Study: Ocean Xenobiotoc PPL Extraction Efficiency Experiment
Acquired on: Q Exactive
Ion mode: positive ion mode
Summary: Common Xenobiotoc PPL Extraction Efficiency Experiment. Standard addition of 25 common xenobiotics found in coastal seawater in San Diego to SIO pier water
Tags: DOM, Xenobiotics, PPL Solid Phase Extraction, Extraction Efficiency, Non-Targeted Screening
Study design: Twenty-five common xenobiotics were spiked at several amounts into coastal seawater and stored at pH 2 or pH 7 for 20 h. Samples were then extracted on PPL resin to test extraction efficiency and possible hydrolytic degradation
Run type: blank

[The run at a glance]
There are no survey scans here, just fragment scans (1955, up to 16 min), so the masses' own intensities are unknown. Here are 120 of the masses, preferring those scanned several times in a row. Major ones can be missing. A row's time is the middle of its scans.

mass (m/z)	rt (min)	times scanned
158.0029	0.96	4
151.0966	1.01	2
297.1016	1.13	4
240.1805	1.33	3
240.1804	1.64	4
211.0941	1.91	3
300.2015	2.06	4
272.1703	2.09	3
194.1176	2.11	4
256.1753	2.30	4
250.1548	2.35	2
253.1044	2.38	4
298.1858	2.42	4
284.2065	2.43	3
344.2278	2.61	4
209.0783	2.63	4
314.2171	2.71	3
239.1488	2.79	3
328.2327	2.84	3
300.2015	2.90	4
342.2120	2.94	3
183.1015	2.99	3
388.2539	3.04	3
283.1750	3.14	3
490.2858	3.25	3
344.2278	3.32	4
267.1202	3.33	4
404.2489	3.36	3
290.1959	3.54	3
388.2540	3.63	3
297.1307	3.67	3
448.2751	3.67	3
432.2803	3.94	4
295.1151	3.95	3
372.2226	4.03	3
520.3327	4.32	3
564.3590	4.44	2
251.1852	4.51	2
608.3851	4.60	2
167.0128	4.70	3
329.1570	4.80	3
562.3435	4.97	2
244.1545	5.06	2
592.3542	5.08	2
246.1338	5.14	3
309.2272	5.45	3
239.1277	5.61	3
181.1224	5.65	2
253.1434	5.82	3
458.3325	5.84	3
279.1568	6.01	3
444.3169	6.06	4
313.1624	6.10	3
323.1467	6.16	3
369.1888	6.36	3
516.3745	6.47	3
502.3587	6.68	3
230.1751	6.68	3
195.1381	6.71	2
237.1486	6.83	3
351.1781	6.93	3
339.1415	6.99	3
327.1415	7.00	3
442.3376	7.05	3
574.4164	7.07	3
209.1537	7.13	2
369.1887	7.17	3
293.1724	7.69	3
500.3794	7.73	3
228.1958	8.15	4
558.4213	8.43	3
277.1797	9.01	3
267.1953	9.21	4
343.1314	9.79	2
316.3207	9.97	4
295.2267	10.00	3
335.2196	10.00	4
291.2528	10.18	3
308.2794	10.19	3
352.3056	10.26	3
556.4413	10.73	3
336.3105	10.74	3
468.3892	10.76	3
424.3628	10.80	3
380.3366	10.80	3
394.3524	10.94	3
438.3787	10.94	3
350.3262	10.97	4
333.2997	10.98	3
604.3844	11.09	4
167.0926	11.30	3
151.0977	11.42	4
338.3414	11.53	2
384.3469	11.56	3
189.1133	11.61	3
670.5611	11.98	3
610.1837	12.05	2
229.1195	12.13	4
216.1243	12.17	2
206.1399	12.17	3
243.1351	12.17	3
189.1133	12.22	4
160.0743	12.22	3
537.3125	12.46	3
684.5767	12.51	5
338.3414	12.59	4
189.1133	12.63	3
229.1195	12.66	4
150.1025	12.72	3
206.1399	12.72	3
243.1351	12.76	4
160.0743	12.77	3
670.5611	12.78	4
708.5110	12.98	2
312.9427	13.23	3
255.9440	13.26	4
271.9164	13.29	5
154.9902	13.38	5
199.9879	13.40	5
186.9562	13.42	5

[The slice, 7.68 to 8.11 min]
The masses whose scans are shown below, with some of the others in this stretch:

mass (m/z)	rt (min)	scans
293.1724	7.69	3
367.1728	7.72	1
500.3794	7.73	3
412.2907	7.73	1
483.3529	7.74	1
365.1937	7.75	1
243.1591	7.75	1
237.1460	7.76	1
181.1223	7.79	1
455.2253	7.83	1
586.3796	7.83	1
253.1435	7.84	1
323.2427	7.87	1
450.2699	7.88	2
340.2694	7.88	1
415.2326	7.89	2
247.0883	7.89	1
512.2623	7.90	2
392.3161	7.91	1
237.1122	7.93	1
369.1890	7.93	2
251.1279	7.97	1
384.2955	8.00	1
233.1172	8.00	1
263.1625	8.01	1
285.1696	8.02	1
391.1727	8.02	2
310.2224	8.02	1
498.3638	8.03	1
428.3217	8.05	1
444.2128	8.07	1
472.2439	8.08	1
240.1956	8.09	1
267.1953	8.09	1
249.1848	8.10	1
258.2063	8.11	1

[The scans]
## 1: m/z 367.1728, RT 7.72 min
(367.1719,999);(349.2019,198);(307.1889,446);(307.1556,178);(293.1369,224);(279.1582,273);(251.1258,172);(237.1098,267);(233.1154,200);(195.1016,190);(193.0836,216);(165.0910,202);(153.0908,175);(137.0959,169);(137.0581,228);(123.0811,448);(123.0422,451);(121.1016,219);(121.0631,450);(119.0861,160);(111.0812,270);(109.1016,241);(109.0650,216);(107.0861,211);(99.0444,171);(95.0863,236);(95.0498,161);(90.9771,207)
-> Ion formula probably C17H28NaO7+. Estimated probability 0.65.
Annotated peaks: 367.1719 C17H28NaO7+ precursor; 307.1556 C17H23O5+; 293.1369 C14H22NaO5+ loss of C3H6O2; 279.1582 C14H24NaO4+ loss of C3H4O3; 251.1258 C12H20NaO4+; 237.1098 C11H18NaO4+; 233.1154 C12H18NaO3+; 195.1016 C11H15O3+; 193.0836 C9H14NaO3+; 165.0910 C10H13O2+; 153.0908 C9H13O2+; 137.0959 C9H13O+; 137.0581 C6H10NaO2+; 123.0422 C5H8NaO2+; 121.1016 C9H13+; 121.0631 C6H10NaO+; 119.0861 C9H11+; 111.0812 C7H11O+; 109.1016 C8H13+; 109.0650 C7H9O+; 107.0861 C8H11+; 99.0444 C5H7O2+; 95.0863 C7H11+; 95.0498 C6H7O+

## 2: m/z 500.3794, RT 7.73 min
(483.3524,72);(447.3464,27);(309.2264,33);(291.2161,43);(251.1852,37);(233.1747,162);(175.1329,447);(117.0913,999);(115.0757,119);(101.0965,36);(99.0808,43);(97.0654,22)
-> Likely PPG (8), CC(O)COC(C)COC(C)COC(C)COC(C)COC(C)COC(C)COC(C)CO (C24H50O9, [M+NH4]+). Estimated probability 0.77. Likely class: Organooxygen compounds.
Structure candidates for C24H50O9 [M+NH4]+, most likely first: PPG (8), CC(O)COC(C)COC(C)COC(C)COC(C)COC(C)COC(C)COC(C)CO: 0.77; OCCCOCCCOCCCOCCCOCCCOCCCOCCCOCCCO: 0.05; CC(O)COC(C)COC(C)COC(C)COCC(C)OCC(C)OCC(C)OCC(C)O: 0.04; none of these: 0.14
Annotated peaks: 483.3524 C24H51O9+ loss of NH3; 233.1747 C12H25O4+; 175.1329 C9H19O3+; 117.0913 C6H13O2+; 115.0757 C6H11O2+; 99.0808 C6H11O+

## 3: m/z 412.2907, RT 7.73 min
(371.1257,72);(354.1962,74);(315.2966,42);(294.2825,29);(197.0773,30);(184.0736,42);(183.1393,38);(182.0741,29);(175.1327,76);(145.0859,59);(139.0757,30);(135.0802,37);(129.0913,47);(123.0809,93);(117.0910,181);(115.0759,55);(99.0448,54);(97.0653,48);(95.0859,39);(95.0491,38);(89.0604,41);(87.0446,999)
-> Likely formula C19H38O8 ([M+NH4]+, ion C19H42NO8+). Estimated probability 0.91.
Structure candidates for C19H38O8 [M+NH4]+, most likely first: CC(O)COC(C)COC(C)COC(C)COC(C)COC(C)COC=O (in silico): 0.14; CC(COC(C)COC(C)COC(C)COC(C)COC(C)CO)OC=O (in silico): 0.06; none of these: 0.80
Annotated peaks: 175.1327 C9H19O3+; 145.0859 C7H13O3+; 129.0913 C7H13O2+; 117.0910 C6H13O2+; 115.0759 C6H11O2+; 99.0448 C5H7O2+; 97.0653 C6H9O+; 89.0604 C4H9O2+; 87.0446 C4H7O2+

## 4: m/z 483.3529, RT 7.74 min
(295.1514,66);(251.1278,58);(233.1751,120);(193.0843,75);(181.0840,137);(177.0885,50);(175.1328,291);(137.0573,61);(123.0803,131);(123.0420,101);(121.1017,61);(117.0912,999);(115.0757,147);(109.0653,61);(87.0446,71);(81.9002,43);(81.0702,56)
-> Appears at about the same time as scan 2, and the two masses fit one molecule, C24H50O9, as [M+NH4]+ there and [M+H]+ here. Tentatively PPG (8), CC(O)COC(C)COC(C)COC(C)COC(C)COC(C)COC(C)COC(C)CO (C24H50O9, [M+H]+). Estimated probability 0.66. Likely class: Organooxygen compounds.
Structure candidates for C24H50O9 [M+H]+, most likely first: PPG (8), CC(O)COC(C)COC(C)COC(C)COC(C)COC(C)COC(C)COC(C)CO: 0.66; none of these: 0.34
Annotated peaks: 251.1278 C14H19O4+; 233.1751 C12H25O4+; 175.1328 C9H19O3+; 121.1017 C9H13+; 117.0912 C6H13O2+; 115.0757 C6H11O2+; 109.0653 C7H9O+; 87.0446 C4H7O2+; 81.0702 C6H9+

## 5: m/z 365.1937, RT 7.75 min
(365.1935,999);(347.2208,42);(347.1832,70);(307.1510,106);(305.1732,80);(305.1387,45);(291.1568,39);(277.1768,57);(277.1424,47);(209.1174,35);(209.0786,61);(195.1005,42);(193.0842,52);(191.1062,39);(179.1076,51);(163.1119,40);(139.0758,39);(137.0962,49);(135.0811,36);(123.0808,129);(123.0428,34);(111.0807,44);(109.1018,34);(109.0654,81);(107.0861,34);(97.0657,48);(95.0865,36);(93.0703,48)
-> Ion formula probably C18H30NaO6+. Estimated probability 0.84.
Annotated peaks: 365.1935 C18H30NaO6+ precursor; 347.1832 C18H28NaO5+ loss of H2O; 305.1732 C16H26NaO4+ loss of C2H4O2; 291.1568 C15H24NaO4+ loss of C3H6O2; 277.1424 C14H22NaO4+ loss of C4H8O2; 209.1174 C12H17O3+; 209.0786 C9H14NaO4+; 195.1005 C9H16NaO3+; 193.0842 C9H14NaO3+; 191.1062 C12H15O2+; 179.1076 C11H15O2+; 163.1119 C11H15O+; 139.0758 C8H11O2+; 137.0962 C9H13O+; 135.0811 C9H11O+; 123.0428 C5H8NaO2+; 111.0807 C7H11O+; 109.1018 C8H13+; 109.0654 C7H9O+; 107.0861 C8H11+; 97.0657 C6H9O+; 95.0865 C7H11+; 93.0703 C7H9+

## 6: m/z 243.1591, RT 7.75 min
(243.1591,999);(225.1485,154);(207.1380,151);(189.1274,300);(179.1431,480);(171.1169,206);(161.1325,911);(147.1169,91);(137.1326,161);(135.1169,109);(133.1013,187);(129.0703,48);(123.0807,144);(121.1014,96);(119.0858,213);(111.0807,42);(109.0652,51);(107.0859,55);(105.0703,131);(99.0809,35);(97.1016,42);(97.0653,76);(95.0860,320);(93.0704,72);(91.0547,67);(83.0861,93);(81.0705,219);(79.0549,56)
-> Likely formula C13H22O4 ([M+H]+, ion C13H23O4+). Estimated probability 0.97. Likely class: Fatty Acyls.
Annotated peaks: 243.1591 C13H23O4+ precursor; 225.1485 C13H21O3+ loss of H2O; 207.1380 C13H19O2+ loss of 2 H2O; 189.1274 C13H17O+ loss of 3 H2O; 179.1431 C12H19O+ loss of CH2O2 + H2O; 171.1169 C13H15+; 161.1325 C12H17+; 147.1169 C11H15+; 137.1326 C10H17+; 135.1169 C10H15+; 133.1013 C10H13+; 129.0703 C10H9+; 121.1014 C9H13+; 119.0858 C9H11+; 111.0807 C7H11O+; 109.0652 C7H9O+; 107.0859 C8H11+; 105.0703 C8H9+; 97.1016 C7H13+; 97.0653 C6H9O+; 95.0860 C7H11+; 93.0704 C7H9+; 91.0547 C7H7+; 83.0861 C6H11+; 81.0705 C6H9+; 79.0549 C6H7+

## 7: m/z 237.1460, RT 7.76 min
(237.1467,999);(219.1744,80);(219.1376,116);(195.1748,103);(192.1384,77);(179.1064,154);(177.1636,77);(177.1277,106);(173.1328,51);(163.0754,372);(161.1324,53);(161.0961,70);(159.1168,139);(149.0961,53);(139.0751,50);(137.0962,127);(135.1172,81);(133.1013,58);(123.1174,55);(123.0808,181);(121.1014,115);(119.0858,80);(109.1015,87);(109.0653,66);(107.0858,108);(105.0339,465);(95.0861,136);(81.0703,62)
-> Likely formula C12H22O3 ([M+Na]+, ion C12H22NaO3+). Another ion of the same compound would help confirm this. Estimated probability 0.90.
Annotated peaks: 237.1467 C12H22NaO3+ precursor; 177.1277 C12H17O+; 161.1324 C12H17+; 159.1168 C12H15+; 149.0961 C10H13O+; 139.0751 C8H11O2+; 137.0962 C9H13O+; 135.1172 C10H15+; 133.1013 C10H13+; 123.1174 C9H15+; 121.1014 C9H13+; 119.0858 C9H11+; 109.1015 C8H13+; 109.0653 C7H9O+; 107.0858 C8H11+; 95.0861 C7H11+; 81.0703 C6H9+

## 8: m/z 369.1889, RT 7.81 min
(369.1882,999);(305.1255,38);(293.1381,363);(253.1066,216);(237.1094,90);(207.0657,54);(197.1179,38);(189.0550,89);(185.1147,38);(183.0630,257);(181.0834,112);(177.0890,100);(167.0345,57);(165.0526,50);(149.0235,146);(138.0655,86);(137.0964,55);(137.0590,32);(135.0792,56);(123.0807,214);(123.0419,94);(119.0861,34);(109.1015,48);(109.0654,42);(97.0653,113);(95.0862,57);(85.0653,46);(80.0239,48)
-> Small ions: 137.0964 C9H13O+, 119.0861 C9H11+, 109.1015 C8H13+, 109.0654 C7H9O+, 97.0653 C6H9O+, 95.0862 C7H11+, 85.0653 C5H9O+, 80.0239 C3H2N3+.

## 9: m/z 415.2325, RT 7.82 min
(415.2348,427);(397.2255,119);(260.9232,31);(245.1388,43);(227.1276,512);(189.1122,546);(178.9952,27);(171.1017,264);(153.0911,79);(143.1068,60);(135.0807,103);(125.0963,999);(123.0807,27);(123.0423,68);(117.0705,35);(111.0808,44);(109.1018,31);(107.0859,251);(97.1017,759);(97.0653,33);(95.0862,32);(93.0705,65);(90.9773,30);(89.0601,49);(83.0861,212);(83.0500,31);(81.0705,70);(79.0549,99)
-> Composition C21H35O8+; not identified further. Estimated probability 0.94.
Annotated peaks: 415.2348 C21H35O8+ precursor; 245.1388 C12H21O5+; 227.1276 C12H19O4+; 189.1122 C9H17O4+; 171.1017 C9H15O3+; 153.0911 C9H13O2+; 143.1068 C8H15O2+; 135.0807 C9H11O+; 125.0963 C8H13O+; 111.0808 C7H11O+; 107.0859 C8H11+; 97.1017 C7H13+; 93.0705 C7H9+; 89.0601 C4H9O2+; 83.0861 C6H11+; 81.0705 C6H9+; 79.0549 C6H7+

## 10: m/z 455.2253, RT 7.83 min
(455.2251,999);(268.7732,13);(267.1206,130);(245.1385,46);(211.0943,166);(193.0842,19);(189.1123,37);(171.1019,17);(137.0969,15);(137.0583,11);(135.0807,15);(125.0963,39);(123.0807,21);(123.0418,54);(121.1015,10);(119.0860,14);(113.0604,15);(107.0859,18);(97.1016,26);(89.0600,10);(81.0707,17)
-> Ion formula probably C21H36NaO9+.
Annotated peaks: 455.2251 C21H36NaO9+ precursor; 267.1206 C12H20NaO5+; 245.1385 C12H21O5+; 211.0943 C9H16NaO4+; 193.0842 C9H14NaO3+; 189.1123 C9H17O4+; 171.1019 C9H15O3+; 137.0969 C9H13O+; 137.0583 C6H10NaO2+; 135.0807 C9H11O+; 125.0963 C8H13O+; 123.0418 C5H8NaO2+; 121.1015 C9H13+; 119.0860 C9H11+; 113.0604 C6H9O2+; 107.0859 C8H11+; 97.1016 C7H13+; 89.0600 C4H9O2+; 81.0707 C6H9+

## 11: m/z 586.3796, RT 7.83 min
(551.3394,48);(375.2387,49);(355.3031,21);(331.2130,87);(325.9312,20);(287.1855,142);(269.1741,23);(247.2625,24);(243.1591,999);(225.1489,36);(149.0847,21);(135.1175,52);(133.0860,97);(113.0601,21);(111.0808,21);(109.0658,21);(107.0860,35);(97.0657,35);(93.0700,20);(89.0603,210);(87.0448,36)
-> Likely formula C27H52O12 ([M+NH4]+, ion C27H56NO12+). Estimated probability 0.94.
Structure candidates for C27H52O12 [M+NH4]+, most likely first: O=C(CCCCCCCCCC(=O)OCCOCCOCCOCCO)OCCOCCOCCOCCO (in silico): 0.15; none of these: 0.85
Annotated peaks: 287.1855 C15H27O5+; 243.1591 C13H23O4+; 135.1175 C10H15+; 133.0860 C6H13O3+; 89.0603 C4H9O2+

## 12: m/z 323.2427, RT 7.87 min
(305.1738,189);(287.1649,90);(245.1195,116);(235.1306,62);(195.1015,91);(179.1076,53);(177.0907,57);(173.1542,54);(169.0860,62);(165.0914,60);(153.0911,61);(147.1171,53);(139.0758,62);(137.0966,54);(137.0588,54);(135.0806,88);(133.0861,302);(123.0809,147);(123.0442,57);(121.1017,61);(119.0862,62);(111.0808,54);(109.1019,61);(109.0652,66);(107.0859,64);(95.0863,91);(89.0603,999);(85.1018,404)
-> Likely formula C16H34O6 ([M+H]+, ion C16H35O6+). Estimated probability 0.92. Likely class: Organooxygen compounds.
Annotated peaks: 173.1542 C10H21O2+; 169.0860 C9H13O3+; 165.0914 C10H13O2+; 153.0911 C9H13O2+; 147.1171 C11H15+; 139.0758 C8H11O2+; 137.0966 C9H13O+; 135.0806 C9H11O+; 133.0861 C6H13O3+; 123.0442 C7H7O2+; 121.1017 C9H13+; 119.0862 C9H11+; 111.0808 C7H11O+; 109.1019 C8H13+; 109.0652 C7H9O+; 107.0859 C8H11+; 95.0863 C7H11+; 89.0603 C4H9O2+; 85.1018 C6H13+

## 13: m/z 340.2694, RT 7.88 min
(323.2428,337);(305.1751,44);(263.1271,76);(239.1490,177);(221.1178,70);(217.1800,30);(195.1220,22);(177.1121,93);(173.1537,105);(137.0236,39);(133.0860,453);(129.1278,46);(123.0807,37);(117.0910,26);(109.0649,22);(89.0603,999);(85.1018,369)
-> Appears at about the same time as scan 12, and the two masses fit one molecule, C16H34O6, as [M+H]+ there and [M+NH4]+ here. So this ion is probably C16H38NO6+.
Annotated peaks: 323.2428 C16H35O6+ loss of NH3; 239.1490 C10H23O6+; 177.1121 C8H17O4+; 173.1537 C10H21O2+; 133.0860 C6H13O3+; 129.1278 C8H17O+; 89.0603 C4H9O2+; 85.1018 C6H13+

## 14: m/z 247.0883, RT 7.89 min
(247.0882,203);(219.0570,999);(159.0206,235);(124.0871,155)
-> Tentatively ethyl diphenylphosphinate, CCOP(=O)(c1ccccc1)c1ccccc1 (C14H15O2P, [M+H]+). Estimated probability 0.54. Likely class: Benzene and substituted derivatives.
Structure candidates for C14H15O2P [M+H]+, most likely first: ethyl diphenylphosphinate, CCOP(=O)(c1ccccc1)c1ccccc1: 0.54; none of these: 0.46
Annotated peaks: 247.0882 C14H16O2P+ precursor; 219.0570 C12H12O2P+ loss of C2H4

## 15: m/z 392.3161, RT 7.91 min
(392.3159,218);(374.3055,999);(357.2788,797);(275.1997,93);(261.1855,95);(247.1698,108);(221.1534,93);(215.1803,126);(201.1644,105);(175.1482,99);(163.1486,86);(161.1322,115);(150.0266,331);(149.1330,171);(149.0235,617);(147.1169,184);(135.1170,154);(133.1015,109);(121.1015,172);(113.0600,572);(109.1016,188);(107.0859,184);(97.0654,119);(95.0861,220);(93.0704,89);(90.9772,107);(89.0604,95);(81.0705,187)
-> Likely formula C24H41NO3 ([M+H]+, ion C24H42NO3+). Estimated probability 0.75. Likely class: Steroids and steroid derivatives.
Structure candidates for C24H41NO3 [M+H]+, most likely first: CC(CCC(=O)O)C1CCC2C3C(O)CC4CC(N)CCC4(C)C3CCC12C: 0.11; CC(CCC(=O)O)C1CCC2C3CCC4CC(N)CCC4(C)C3CC(O)C12C: 0.08; none of these: 0.81
Annotated peaks: 392.3159 C24H42NO3+ precursor; 374.3055 C24H40NO2+ loss of H2O; 357.2788 C24H37O2+ loss of H2O + NH3; 261.1855 C17H25O2+; 247.1698 C16H23O2+; 221.1534 C14H21O2+; 215.1803 C16H23+; 201.1644 C15H21+; 175.1482 C13H19+; 163.1486 C12H19+; 161.1322 C12H17+; 149.1330 C11H17+; 149.0235 C8H5O3+; 147.1169 C11H15+; 135.1170 C10H15+; 133.1015 C10H13+; 121.1015 C9H13+; 113.0600 C6H9O2+; 109.1016 C8H13+; 107.0859 C8H11+; 97.0654 C6H9O+; 95.0861 C7H11+; 93.0704 C7H9+; 81.0705 C6H9+

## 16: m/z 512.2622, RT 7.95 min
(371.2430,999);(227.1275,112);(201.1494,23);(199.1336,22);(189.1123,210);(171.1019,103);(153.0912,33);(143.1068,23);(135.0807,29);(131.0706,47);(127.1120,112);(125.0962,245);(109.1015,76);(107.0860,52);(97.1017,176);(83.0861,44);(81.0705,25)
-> Ranked ion formulas (unconfirmed): C29H38NO7+, score 0.10. Precursor loses C2H8NO4P to 371.2430. Small ions: 171.1019 C9H15O3+, 127.1120 C8H15O+, 125.0962 C8H13O+, 109.1015 C8H13+, 107.0860 C8H11+, 97.1017 C7H13+.

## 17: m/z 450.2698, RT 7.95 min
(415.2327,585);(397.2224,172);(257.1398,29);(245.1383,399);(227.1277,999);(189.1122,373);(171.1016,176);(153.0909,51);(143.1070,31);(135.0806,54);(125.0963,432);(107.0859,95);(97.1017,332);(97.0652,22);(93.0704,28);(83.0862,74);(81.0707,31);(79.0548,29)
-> Ion formula probably C21H40NO9+.
Annotated peaks: 415.2327 C21H35O8+ loss of H2O + NH3; 397.2224 C21H33O7+ loss of 2 H2O + NH3; 245.1383 C12H21O5+; 227.1277 C12H19O4+; 189.1122 C9H17O4+; 171.1016 C9H15O3+; 153.0909 C9H13O2+; 135.0806 C9H11O+; 125.0963 C8H13O+; 107.0859 C8H11+; 97.1017 C7H13+; 83.0862 C6H11+

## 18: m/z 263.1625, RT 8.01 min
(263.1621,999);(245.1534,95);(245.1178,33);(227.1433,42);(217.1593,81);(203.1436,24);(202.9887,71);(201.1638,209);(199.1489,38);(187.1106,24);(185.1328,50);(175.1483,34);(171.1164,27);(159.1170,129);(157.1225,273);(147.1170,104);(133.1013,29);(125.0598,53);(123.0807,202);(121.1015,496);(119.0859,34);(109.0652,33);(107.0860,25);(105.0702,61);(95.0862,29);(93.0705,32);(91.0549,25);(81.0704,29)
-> Precursor loses H2O to 245.1534. Small ions: 159.1170 C12H15+, 157.1225 C9H17O2+, 147.1170 C11H15+, 133.1013 C10H13+, 125.0598 C7H9O2+, 121.1015 C9H13+, 109.0652 C7H9O+, 107.0860 C8H11+, 95.0862 C7H11+, 93.0705 C7H9+, 81.0704 C6H9+.

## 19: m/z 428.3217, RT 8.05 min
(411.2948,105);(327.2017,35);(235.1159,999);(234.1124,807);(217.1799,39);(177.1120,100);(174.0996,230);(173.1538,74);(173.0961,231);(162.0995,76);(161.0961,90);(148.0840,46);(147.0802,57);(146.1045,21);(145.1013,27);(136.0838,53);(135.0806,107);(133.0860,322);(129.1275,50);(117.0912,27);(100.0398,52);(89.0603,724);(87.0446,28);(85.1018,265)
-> Likely formula C20H42O8 ([M+NH4]+, ion C20H46NO8+).

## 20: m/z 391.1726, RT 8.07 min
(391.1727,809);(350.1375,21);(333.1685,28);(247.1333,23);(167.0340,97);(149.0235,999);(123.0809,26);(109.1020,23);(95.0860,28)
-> Ion formula probably C19H28NaO7+. Another ion of the same compound would help confirm this. Estimated probability 0.53.
Annotated peaks: 391.1727 C19H28NaO7+ precursor; 167.0340 C8H7O4+; 149.0235 C8H5O3+

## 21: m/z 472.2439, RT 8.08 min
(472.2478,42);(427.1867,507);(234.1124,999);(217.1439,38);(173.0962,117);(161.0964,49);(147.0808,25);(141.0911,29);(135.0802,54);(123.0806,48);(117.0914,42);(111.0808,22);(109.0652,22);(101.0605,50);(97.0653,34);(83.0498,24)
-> Likely formula C25H33N3O6 ([M+H]+, ion C25H34N3O6+). Estimated probability 0.80.
Annotated peaks: 472.2478 C25H34N3O6+ precursor; 427.1867 C23H27N2O6+ loss of C2H7N; 234.1124 C13H16NO3+; 173.0962 C12H13O+; 161.0964 C11H13O+; 135.0802 C9H11O+; 117.0914 C6H13O2+; 101.0605 C5H9O2+

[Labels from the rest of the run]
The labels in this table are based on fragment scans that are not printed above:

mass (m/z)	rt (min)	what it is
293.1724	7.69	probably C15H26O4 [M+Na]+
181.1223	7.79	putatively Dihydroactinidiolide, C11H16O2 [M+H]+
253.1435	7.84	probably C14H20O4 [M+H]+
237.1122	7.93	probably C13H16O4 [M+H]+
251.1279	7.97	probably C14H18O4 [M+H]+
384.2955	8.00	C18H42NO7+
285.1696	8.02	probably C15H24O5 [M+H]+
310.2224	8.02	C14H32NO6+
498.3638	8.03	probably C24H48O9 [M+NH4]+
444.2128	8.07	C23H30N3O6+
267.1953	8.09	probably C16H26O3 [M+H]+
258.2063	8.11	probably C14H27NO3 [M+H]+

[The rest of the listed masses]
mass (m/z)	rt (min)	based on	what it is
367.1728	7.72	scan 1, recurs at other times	tentatively C17H28NaO7+ (perhaps background, or a peak's tail)
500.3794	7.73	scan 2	likely PPG (8), C24H50O9 [M+NH4]+, usually a lab contaminant
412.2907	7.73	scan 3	probably C19H38O8 [M+NH4]+
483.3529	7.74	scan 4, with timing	probably [M+H]+ of the molecule that gives 500.3794 (likely PPG (8)), usually a lab contaminant
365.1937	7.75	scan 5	tentatively C18H30NaO6+
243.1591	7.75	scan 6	probably C13H22O4 [M+H]+
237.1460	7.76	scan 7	probably C12H22O3 [M+Na]+
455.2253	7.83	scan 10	tentatively C21H36NaO9+
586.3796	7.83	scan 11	probably C27H52O12 [M+NH4]+
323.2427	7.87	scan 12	probably C16H34O6 [M+H]+
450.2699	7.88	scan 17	tentatively C21H40NO9+
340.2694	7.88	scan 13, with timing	probably [M+NH4]+ of the molecule that gives 323.2427 (C16H34O6)
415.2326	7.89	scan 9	C21H35O8+
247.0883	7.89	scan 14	tentatively ethyl diphenylphosphinate, C14H15O2P [M+H]+, usually a lab contaminant
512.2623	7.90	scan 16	unlabelled
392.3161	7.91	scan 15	probably C24H41NO3 [M+H]+
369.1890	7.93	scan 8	unlabelled
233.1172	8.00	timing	probably [M+H-H2O]+ of the molecule that gives 251.1279 (C14H18O4)
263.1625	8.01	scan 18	unlabelled
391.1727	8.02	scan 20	tentatively C19H28NaO7+
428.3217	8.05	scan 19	probably C20H42O8 [M+NH4]+
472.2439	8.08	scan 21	probably C25H33N3O6 [M+H]+
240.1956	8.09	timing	probably [M+H-H2O]+ of the molecule that gives 258.2063 (C14H27NO3)
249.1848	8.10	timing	probably [M+H-H2O]+ of the molecule that gives 267.1953 (C16H26O3)

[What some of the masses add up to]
- At 7.73 min, 2 masses probably come from one molecule, likely PPG (8) (C24H50O9), usually a lab contaminant: 500.3794 [M+NH4]+ and 483.3529 [M+H]+.
- At 7.87 min, 2 masses probably come from one molecule, C16H34O6: 323.2427 [M+H]+ and 340.2694 [M+NH4]+.
- At 7.97 min, 2 masses probably come from one molecule, C14H18O4: 251.1279 [M+H]+ and 233.1172 [M+H-H2O]+.
- At 8.09 min, 2 masses probably come from one molecule, C16H26O3: 267.1953 [M+H]+ and 249.1848 [M+H-H2O]+.
- At 8.11 min, 2 masses probably come from one molecule, C14H27NO3: 258.2063 [M+H]+ and 240.1956 [M+H-H2O]+.